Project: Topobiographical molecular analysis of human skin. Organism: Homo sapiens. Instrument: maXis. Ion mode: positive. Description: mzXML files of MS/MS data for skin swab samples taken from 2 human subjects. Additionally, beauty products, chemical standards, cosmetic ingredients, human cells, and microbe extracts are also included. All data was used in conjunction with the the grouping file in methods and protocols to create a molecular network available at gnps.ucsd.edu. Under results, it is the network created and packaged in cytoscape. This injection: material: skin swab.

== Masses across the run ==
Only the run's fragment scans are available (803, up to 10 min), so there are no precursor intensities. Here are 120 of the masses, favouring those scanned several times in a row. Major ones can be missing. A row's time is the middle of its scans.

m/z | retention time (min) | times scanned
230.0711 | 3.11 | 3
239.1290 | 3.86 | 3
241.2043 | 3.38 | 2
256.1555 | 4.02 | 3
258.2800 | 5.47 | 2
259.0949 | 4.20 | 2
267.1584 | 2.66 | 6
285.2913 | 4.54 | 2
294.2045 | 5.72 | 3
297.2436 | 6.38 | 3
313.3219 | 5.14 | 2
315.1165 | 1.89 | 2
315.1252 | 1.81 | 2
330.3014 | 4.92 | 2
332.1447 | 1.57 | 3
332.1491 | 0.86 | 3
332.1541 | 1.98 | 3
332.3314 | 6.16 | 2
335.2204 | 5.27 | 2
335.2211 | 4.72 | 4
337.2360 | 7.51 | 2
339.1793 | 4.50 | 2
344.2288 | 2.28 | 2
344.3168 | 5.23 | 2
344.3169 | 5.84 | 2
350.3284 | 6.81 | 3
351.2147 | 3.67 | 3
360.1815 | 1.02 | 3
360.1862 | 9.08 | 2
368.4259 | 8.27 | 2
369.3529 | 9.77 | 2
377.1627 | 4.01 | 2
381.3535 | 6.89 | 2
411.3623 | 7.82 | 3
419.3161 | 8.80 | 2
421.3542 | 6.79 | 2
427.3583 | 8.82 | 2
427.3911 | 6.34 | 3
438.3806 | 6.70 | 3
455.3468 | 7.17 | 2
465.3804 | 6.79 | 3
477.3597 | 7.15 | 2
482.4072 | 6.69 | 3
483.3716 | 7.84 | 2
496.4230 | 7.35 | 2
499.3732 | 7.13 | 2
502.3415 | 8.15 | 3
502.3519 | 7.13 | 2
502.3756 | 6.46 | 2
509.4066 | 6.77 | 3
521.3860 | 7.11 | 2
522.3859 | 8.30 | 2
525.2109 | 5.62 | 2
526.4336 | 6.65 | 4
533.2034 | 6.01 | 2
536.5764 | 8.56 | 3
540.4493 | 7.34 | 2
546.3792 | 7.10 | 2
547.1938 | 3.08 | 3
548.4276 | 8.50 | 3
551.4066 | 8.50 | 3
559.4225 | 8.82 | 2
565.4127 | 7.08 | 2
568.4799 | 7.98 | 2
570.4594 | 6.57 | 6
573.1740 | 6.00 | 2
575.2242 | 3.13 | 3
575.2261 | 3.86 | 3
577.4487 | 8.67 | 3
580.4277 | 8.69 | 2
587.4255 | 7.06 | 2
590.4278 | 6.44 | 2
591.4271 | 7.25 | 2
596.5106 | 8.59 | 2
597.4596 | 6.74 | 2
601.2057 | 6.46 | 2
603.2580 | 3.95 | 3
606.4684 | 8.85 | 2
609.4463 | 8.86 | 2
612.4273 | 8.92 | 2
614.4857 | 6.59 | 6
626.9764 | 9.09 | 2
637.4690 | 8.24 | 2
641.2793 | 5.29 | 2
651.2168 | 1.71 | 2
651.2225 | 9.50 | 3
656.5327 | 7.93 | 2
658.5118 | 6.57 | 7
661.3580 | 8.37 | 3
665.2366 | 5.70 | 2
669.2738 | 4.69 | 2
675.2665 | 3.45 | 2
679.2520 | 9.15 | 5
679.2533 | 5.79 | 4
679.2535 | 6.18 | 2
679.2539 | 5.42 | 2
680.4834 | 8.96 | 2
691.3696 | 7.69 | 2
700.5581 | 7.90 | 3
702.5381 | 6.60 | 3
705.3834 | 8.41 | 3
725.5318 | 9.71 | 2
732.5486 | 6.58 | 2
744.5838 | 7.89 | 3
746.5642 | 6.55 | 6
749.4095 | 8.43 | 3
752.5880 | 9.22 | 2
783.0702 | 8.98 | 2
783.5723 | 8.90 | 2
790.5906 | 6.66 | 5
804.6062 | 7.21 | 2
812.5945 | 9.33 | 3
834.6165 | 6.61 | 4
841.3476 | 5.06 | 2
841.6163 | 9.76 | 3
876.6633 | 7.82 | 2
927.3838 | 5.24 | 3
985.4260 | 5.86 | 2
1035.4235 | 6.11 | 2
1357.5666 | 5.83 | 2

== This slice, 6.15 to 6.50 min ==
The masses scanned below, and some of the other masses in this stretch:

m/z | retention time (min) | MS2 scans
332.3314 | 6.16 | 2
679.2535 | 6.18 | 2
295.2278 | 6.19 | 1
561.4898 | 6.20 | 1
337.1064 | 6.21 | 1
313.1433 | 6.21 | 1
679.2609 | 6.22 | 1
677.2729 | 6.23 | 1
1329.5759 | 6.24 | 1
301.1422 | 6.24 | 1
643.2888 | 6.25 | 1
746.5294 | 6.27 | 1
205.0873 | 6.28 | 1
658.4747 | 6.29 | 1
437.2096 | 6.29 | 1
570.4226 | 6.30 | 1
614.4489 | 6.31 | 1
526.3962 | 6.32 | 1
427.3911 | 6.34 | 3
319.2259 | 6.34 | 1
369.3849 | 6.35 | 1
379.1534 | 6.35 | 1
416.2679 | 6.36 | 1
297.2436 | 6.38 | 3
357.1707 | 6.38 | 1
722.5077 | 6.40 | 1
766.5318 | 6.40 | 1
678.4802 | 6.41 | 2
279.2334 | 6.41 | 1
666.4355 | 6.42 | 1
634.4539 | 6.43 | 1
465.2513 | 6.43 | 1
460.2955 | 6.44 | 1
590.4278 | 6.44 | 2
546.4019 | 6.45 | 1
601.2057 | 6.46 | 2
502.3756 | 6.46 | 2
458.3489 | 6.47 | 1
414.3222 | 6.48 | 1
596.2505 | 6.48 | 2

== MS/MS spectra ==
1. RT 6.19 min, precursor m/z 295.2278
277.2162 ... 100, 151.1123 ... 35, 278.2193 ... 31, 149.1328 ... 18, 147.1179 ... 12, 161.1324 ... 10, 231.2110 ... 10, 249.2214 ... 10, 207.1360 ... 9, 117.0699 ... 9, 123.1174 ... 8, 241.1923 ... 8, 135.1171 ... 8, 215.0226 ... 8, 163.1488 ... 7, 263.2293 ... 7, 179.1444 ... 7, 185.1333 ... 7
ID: Probably FA 18:3;O, C18H30O3, as [M+H]+. Confidence 0.71.
Assigned peaks: 117.0699: C9H9+ | 123.1174: C9H15+ | 135.1171: C10H15+ | 147.1179: C11H15+ | 149.1328: C11H17+ | 151.1123: C10H15O+ | 161.1324: C12H17+ | 163.1488: C12H19+ | 207.1360: C13H19O2+ | 231.2110: C17H27+ | 241.1923: C18H25+ | 249.2214: C17H29O+ | 277.2162: C18H29O2+

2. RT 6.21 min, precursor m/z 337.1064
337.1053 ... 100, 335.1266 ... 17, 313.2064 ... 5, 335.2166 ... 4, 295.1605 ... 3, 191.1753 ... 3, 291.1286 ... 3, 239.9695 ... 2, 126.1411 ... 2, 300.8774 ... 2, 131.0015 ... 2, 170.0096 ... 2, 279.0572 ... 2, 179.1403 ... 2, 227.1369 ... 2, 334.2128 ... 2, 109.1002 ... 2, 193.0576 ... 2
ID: Tentative composition C18H18NaO5+. This ion alone may not settle the call.

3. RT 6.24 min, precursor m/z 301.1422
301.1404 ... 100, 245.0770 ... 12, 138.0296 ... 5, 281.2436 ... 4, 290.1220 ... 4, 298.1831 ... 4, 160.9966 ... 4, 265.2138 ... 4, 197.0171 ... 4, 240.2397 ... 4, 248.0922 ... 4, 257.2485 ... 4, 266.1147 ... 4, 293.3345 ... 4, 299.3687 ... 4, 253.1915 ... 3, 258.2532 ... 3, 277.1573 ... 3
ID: Tentative composition C16H22NaO4+. This scan alone may not settle the call.

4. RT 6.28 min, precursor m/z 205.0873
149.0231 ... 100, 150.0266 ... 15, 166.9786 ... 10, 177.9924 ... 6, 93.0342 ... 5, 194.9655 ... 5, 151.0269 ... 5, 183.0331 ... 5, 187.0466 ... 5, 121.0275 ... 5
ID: Tentative composition C12H13O3+. This scan alone may not settle the call. Confidence 0.74.
Assigned peaks: 93.0342: C6H5O+ | 121.0275: C7H5O2+ | 149.0231: C8H5O3+

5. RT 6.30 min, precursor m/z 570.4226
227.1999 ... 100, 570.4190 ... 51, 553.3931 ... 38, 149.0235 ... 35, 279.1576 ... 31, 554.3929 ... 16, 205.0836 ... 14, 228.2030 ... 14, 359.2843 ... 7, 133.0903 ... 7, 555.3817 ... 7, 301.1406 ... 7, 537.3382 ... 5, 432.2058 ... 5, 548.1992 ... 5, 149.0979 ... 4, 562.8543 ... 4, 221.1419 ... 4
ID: [M+NH4]+ of C28H56O10; a weak lead is CCCCCCCCCCCC(=O)OCCOCCOCCOCCOCCOCCOCCOCCO or something close to it. This scan alone may not settle the call. Confidence 0.61.
Assigned peaks: 149.0235: C8H5O3+ | 205.0836: C12H13O3+ | 227.1999: C14H27O2+ | 279.1576: C16H23O4+ | 553.3931: C28H57O10+ | 554.3929: C27H56NO10+ | 570.4190: C28H60NO10+ precursor

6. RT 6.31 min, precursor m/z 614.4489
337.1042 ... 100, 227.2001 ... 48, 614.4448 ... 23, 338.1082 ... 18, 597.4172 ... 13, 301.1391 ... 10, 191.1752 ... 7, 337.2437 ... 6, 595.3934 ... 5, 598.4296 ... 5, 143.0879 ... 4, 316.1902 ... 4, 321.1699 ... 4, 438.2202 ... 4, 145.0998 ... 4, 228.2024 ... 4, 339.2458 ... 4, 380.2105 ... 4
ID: Tentative composition C30H64NO11+.

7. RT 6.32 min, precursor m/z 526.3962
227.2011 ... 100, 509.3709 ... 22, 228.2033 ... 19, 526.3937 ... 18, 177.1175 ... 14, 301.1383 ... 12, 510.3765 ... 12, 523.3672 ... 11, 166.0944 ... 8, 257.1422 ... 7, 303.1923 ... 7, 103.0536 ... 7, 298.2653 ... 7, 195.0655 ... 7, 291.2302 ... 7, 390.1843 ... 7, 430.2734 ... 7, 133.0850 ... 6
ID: [M+NH4]+ of C26H52O9; a weak lead is CCCCCCCCCCCC(=O)OCCOCCOCCOCCOCCOCCOCCO or something close to it. This scan alone may not settle the call. Confidence 0.65.
Assigned peaks: 103.0536: C8H7+ | 133.0850: C6H13O3+ | 195.0655: C10H11O4+ | 227.2011: C14H27O2+ | 509.3709: C26H53O9+ | 526.3937: C26H56NO9+ precursor

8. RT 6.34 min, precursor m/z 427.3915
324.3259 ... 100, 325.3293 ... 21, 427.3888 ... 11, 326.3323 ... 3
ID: [M+H]+ of C25H50N2O3; a weak lead is carboxymethyl-dimethyl-[3-(octadecanoylamino)propyl]azanium, CCCCCCCCCCCCCCCCCC(=O)NCCC[N+](C)(C)CC(=O)[O-] or something close to it. Confidence 0.69.
Assigned peaks: 324.3259: C21H42NO+ | 427.3888: C25H51N2O3+ precursor

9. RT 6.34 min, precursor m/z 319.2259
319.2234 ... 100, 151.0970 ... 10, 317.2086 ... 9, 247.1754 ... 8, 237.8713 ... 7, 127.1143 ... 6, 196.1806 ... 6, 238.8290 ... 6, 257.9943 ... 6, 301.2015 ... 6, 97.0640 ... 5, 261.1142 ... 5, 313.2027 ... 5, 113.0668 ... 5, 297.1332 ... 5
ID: Tentative composition C18H32NaO3+. This ion alone may not settle the call.

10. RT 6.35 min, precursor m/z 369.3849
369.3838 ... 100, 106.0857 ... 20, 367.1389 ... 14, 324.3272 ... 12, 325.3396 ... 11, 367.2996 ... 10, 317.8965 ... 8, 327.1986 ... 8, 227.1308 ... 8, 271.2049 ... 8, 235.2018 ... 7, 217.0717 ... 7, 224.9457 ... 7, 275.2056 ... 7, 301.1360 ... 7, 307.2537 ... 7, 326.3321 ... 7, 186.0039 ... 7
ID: Tentative composition C23H49N2O+. This scan alone may not settle the call.

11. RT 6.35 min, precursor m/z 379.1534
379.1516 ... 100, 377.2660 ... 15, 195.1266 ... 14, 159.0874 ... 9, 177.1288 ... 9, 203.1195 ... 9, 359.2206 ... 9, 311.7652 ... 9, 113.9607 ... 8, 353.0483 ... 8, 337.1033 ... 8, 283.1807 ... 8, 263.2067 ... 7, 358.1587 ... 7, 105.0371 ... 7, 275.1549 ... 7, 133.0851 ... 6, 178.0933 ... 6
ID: Tentative composition C21H24NaO5+. This ion alone may not settle the call.

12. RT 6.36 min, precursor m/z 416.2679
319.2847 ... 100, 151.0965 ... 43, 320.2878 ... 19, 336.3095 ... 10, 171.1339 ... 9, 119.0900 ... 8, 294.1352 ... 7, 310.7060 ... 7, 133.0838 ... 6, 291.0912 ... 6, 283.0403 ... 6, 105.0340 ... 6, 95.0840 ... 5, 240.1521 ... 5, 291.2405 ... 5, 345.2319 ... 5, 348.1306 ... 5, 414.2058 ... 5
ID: [M+NH4]+ of C18H38O7S; a weak lead is 2-[2-(2-dodecoxyethoxy)ethoxy]ethyl hydrogen sulfate, CCCCCCCCCCCCOCCOCCOCCOS(=O)(=O)O or something close to it. This scan alone may not settle the call. Confidence 0.56.
Assigned peaks: 95.0840: C7H11+ | 105.0340: C7H5O+ | 119.0900: C6H15S+ | 133.0838: C6H13O3+ | 151.0965: C6H15O4+ | 319.2847: C18H39O4+

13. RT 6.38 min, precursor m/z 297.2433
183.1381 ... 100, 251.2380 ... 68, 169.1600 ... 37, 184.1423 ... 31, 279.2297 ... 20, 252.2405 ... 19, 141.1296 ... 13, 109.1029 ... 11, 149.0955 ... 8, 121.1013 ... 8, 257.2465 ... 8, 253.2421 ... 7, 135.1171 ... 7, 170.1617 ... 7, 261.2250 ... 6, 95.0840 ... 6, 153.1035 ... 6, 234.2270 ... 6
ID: C18H33O3+; most likely C18H32O3 as [M+H]+. No structure assigned. Confidence 0.70.
Assigned peaks: 95.0840: C7H11+ | 121.1013: C9H13+ | 135.1171: C10H15+ | 149.0955: C10H13O+ | 183.1381: C11H19O2+ | 251.2380: C17H31O+ | 279.2297: C18H31O2+

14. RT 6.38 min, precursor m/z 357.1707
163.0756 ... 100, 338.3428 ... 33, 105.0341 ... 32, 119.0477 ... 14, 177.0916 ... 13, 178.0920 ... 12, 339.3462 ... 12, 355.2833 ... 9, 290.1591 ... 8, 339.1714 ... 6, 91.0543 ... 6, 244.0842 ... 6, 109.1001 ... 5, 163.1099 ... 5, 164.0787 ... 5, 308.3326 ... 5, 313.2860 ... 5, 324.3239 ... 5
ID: C21H25O5+; most likely C21H24O5 as [M+H]+. No structure assigned. This scan alone may not settle the call. Confidence 0.72.
Assigned peaks: 91.0543: C7H7+ | 105.0341: C7H5O+ | 109.1001: C8H13+ | 119.0477: C8H7O+ | 163.0756: C10H11O2+ | 163.1099: C11H15O+ | 177.0916: C11H13O2+

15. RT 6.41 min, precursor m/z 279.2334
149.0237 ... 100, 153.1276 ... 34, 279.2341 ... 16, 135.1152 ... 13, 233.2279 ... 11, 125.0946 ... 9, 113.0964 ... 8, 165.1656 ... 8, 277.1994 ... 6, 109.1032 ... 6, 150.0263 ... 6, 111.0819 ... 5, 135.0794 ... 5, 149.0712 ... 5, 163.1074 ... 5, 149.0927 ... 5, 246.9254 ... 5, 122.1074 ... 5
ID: Appears at about the same time as scan 13, and together they fit one molecule, C18H32O3, as [M+H]+ there and [M+H-H2O]+ here. So this ion is probably C18H31O2+.

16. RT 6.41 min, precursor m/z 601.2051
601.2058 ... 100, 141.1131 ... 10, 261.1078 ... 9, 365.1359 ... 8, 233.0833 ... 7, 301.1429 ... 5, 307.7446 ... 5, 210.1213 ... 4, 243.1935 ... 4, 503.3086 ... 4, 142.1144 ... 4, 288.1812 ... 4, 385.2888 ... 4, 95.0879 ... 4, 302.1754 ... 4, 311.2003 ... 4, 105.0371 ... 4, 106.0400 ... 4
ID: Ion formula C32H34NaO10+; adduct and structure open. This ion alone may not settle the call.

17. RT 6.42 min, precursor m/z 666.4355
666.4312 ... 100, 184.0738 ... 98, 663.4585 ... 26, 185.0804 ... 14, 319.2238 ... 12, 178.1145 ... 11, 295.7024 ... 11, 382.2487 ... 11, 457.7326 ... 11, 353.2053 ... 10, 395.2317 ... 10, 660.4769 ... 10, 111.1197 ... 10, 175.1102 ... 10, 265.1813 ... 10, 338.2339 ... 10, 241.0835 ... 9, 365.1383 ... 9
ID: Tentative composition C33H65NO10P+. This scan alone may not settle the call. Confidence 0.72.
Assigned peaks: 175.1102: C12H15O+ | 185.0804: C9H13O4+ | 319.2238: C20H31O3+ | 666.4312: C33H65NO10P+ precursor

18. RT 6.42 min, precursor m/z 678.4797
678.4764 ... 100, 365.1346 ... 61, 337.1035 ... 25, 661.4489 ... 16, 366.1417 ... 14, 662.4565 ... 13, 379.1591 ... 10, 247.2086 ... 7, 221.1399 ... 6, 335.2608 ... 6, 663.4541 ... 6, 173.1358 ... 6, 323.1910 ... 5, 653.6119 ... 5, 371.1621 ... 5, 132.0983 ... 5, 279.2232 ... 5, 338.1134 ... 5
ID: Tentative composition C35H68NO11+. This scan alone may not settle the call.

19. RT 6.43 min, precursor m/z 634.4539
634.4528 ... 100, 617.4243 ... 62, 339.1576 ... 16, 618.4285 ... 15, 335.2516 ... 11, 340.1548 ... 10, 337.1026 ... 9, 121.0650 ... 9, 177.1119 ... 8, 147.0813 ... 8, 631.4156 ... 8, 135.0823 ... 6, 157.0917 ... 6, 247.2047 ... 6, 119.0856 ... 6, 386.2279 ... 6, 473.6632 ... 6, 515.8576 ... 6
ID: [M+NH4]+ of C33H60O10; best candidate, uncertain: Nonoxynol-9, CCCCCCCCCc1ccc(OCCOCCOCCOCCOCCOCCOCCOCCOCCO)cc1. This scan alone may not settle the call. Confidence 0.54.
Assigned peaks: 119.0856: C9H11+ | 121.0650: C8H9O+ | 147.0813: C10H11O+ | 177.1119: C8H17O4+ | 247.2047: C17H27O+ | 339.1576: C21H23O4+ | 617.4243: C33H61O10+ | 634.4528: C33H64NO10+ precursor
Ranked candidates for C33H60O10 [M+NH4]+: Nonoxynol-9, CCCCCCCCCc1ccc(OCCOCCOCCOCCOCCOCCOCCOCCOCCO)cc1, p=0.54 | something else, p=0.46

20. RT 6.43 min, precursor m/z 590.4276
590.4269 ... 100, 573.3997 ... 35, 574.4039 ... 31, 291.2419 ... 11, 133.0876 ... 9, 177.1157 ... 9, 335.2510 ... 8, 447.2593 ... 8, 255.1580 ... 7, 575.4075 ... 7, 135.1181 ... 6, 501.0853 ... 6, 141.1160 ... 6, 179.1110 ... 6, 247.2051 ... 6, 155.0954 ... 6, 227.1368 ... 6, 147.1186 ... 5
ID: Ion formula C31H60NO9+; adduct and structure open. This scan alone may not settle the call. Confidence 0.96.
Assigned peaks: 247.2051: C17H27O+ | 255.1580: C14H23O4+ | 447.2593: C22H39O9+ | 573.3997: C31H57O9+ | 590.4269: C31H60NO9+ precursor

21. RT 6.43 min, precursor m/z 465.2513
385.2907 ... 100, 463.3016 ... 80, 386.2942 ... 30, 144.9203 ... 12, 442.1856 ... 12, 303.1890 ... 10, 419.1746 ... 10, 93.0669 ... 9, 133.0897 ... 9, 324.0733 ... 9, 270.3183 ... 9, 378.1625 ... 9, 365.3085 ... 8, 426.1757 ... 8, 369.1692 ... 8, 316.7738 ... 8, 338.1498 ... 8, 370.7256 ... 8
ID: Tentative composition C20H42NaO8S+. This scan alone may not settle the call.

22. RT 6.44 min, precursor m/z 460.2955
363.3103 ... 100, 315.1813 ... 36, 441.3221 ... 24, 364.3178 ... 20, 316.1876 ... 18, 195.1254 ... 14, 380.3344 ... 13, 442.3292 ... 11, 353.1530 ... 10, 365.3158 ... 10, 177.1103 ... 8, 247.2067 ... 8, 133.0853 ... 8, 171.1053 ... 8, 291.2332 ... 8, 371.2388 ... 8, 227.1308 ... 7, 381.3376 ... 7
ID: Tentative composition C20H46NO8S+. This scan alone may not settle the call.

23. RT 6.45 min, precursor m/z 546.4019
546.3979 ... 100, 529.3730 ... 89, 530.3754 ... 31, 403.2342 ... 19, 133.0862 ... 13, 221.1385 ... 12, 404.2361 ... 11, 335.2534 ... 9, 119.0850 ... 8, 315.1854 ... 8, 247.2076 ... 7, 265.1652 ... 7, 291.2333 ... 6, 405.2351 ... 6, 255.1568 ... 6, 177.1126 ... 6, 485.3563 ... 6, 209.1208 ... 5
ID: C29H56NO8+; most likely C29H52O8 as [M+NH4]+. No structure assigned. This scan alone may not settle the call. Confidence 0.82.
Assigned peaks: 119.0850: C9H11+ | 255.1568: C14H23O4+ | 265.1652: C12H25O6+ | 291.2333: C19H31O2+ | 403.2342: C20H35O8+ | 529.3730: C29H53O8+ | 546.3979: C29H56NO8+ precursor
Ranked candidates for C29H52O8 [M+NH4]+: CCCCCCC(C)(C)c1ccc(OCCOCCOCCOCCOCCOCCOCCO)cc1, p=0.06 | CCCCCCCCCc1ccc(OCCOCCOCCOCCOCCOCCOCCO)cc1, p=0.04 | something else, p=0.90

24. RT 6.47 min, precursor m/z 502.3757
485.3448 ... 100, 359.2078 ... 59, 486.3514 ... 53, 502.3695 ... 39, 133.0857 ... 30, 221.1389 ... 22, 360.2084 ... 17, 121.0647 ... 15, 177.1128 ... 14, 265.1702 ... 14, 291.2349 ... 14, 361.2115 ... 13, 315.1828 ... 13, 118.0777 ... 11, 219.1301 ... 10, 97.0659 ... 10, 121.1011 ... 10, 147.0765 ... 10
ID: C27H52NO7+; most likely C27H48O7 as [M+NH4]+. No structure assigned. This scan alone may not settle the call. Confidence 0.85.
Assigned peaks: 97.0659: C6H9O+ | 121.0647: C8H9O+ | 121.1011: C9H13+ | 359.2078: C18H31O7+ | 485.3448: C27H49O7+ | 502.3695: C27H52NO7+ precursor
Ranked candidates for C27H48O7 [M+NH4]+: CCCCCCC(C)(C)c1ccc(OCCOCCOCCOCCOCCOCCO)cc1, p=0.13 | CCCCCCCCCc1ccc(OCCOCCOCCOCCOCCOCCO)cc1, p=0.03 | something else, p=0.84

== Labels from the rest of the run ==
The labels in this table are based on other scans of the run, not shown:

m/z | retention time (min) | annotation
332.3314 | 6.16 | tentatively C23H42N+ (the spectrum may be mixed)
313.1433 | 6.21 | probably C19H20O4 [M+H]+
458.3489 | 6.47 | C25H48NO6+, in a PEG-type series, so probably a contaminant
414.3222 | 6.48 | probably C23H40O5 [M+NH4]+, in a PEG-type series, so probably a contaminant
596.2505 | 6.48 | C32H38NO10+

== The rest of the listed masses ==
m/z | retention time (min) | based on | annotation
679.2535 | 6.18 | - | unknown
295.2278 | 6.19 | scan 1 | likely FA 18:3;O, C18H30O3 [M+H]+
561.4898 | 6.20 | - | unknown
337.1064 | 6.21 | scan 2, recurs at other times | tentatively C18H18NaO5+ (perhaps background, or a peak's tail)
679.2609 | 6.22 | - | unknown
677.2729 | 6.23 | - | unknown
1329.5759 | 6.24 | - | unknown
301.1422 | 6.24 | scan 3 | tentatively C16H22NaO4+
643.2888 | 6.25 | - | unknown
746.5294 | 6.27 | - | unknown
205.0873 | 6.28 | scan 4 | tentatively C12H13O3+
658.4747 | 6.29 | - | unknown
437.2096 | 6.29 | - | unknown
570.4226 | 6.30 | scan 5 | tentatively CCCCCCCCCCCC(=O)OCCOCCOCCOCCOCCOCCOCCOCCO or an isomer, C28H56O10 [M+NH4]+, usually a lab contaminant
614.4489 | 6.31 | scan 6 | tentatively C30H64NO11+
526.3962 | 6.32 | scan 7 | tentatively CCCCCCCCCCCC(=O)OCCOCCOCCOCCOCCOCCOCCO or an isomer, C26H52O9 [M+NH4]+, usually a lab contaminant
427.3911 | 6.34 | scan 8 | tentatively carboxymethyl-dimethyl-[3-(octadecanoylamino)propyl]azanium or an isomer, C25H50N2O3 [M+H]+, usually a lab contaminant
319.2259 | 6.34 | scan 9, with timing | probably [M+Na]+ of the molecule that gives 297.2436 (C18H32O3)
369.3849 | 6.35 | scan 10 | tentatively C23H49N2O+
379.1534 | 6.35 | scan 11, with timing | probably [M+Na]+ of the molecule that gives 357.1707 (C21H24O5)
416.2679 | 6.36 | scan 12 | tentatively 2-[2-(2-dodecoxyethoxy)ethoxy]ethyl hydrogen sulfate or an isomer, C18H38O7S [M+NH4]+, usually a lab contaminant
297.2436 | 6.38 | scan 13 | probably C18H32O3 [M+H]+
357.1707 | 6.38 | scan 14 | probably C21H24O5 [M+H]+
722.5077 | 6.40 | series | likely a PEG-type polymer or detergent, in a series with steps of C2H4O
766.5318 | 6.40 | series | likely a PEG-type polymer or detergent, in a series with steps of C2H4O
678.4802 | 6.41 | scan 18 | tentatively C35H68NO11+, in a PEG-type series, so probably a contaminant
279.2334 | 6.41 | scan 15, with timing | probably [M+H-H2O]+ of the molecule that gives 297.2436 (C18H32O3)
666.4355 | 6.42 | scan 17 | tentatively C33H65NO10P+
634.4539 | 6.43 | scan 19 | tentatively Nonoxynol-9, C33H60O10 [M+NH4]+, usually a lab contaminant
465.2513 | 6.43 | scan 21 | tentatively C20H42NaO8S+
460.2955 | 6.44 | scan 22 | tentatively C20H46NO8S+
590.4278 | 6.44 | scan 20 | probably C31H60NO9+, in a PEG-type series, so probably a contaminant
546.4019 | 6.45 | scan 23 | probably C29H52O8 [M+NH4]+, in a PEG-type series, so probably a contaminant
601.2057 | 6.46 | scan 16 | probably C32H34NaO10+
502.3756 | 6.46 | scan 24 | probably C27H48O7 [M+NH4]+, in a PEG-type series, so probably a contaminant

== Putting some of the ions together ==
- At 6.38 min, 3 masses probably come from one molecule, C18H32O3: 297.2436 [M+H]+, 319.2259 [M+Na]+ and 279.2334 [M+H-H2O]+.
- At 6.38 min, 2 masses probably come from one molecule, C21H24O5: 357.1707 [M+H]+ and 379.1534 [M+Na]+.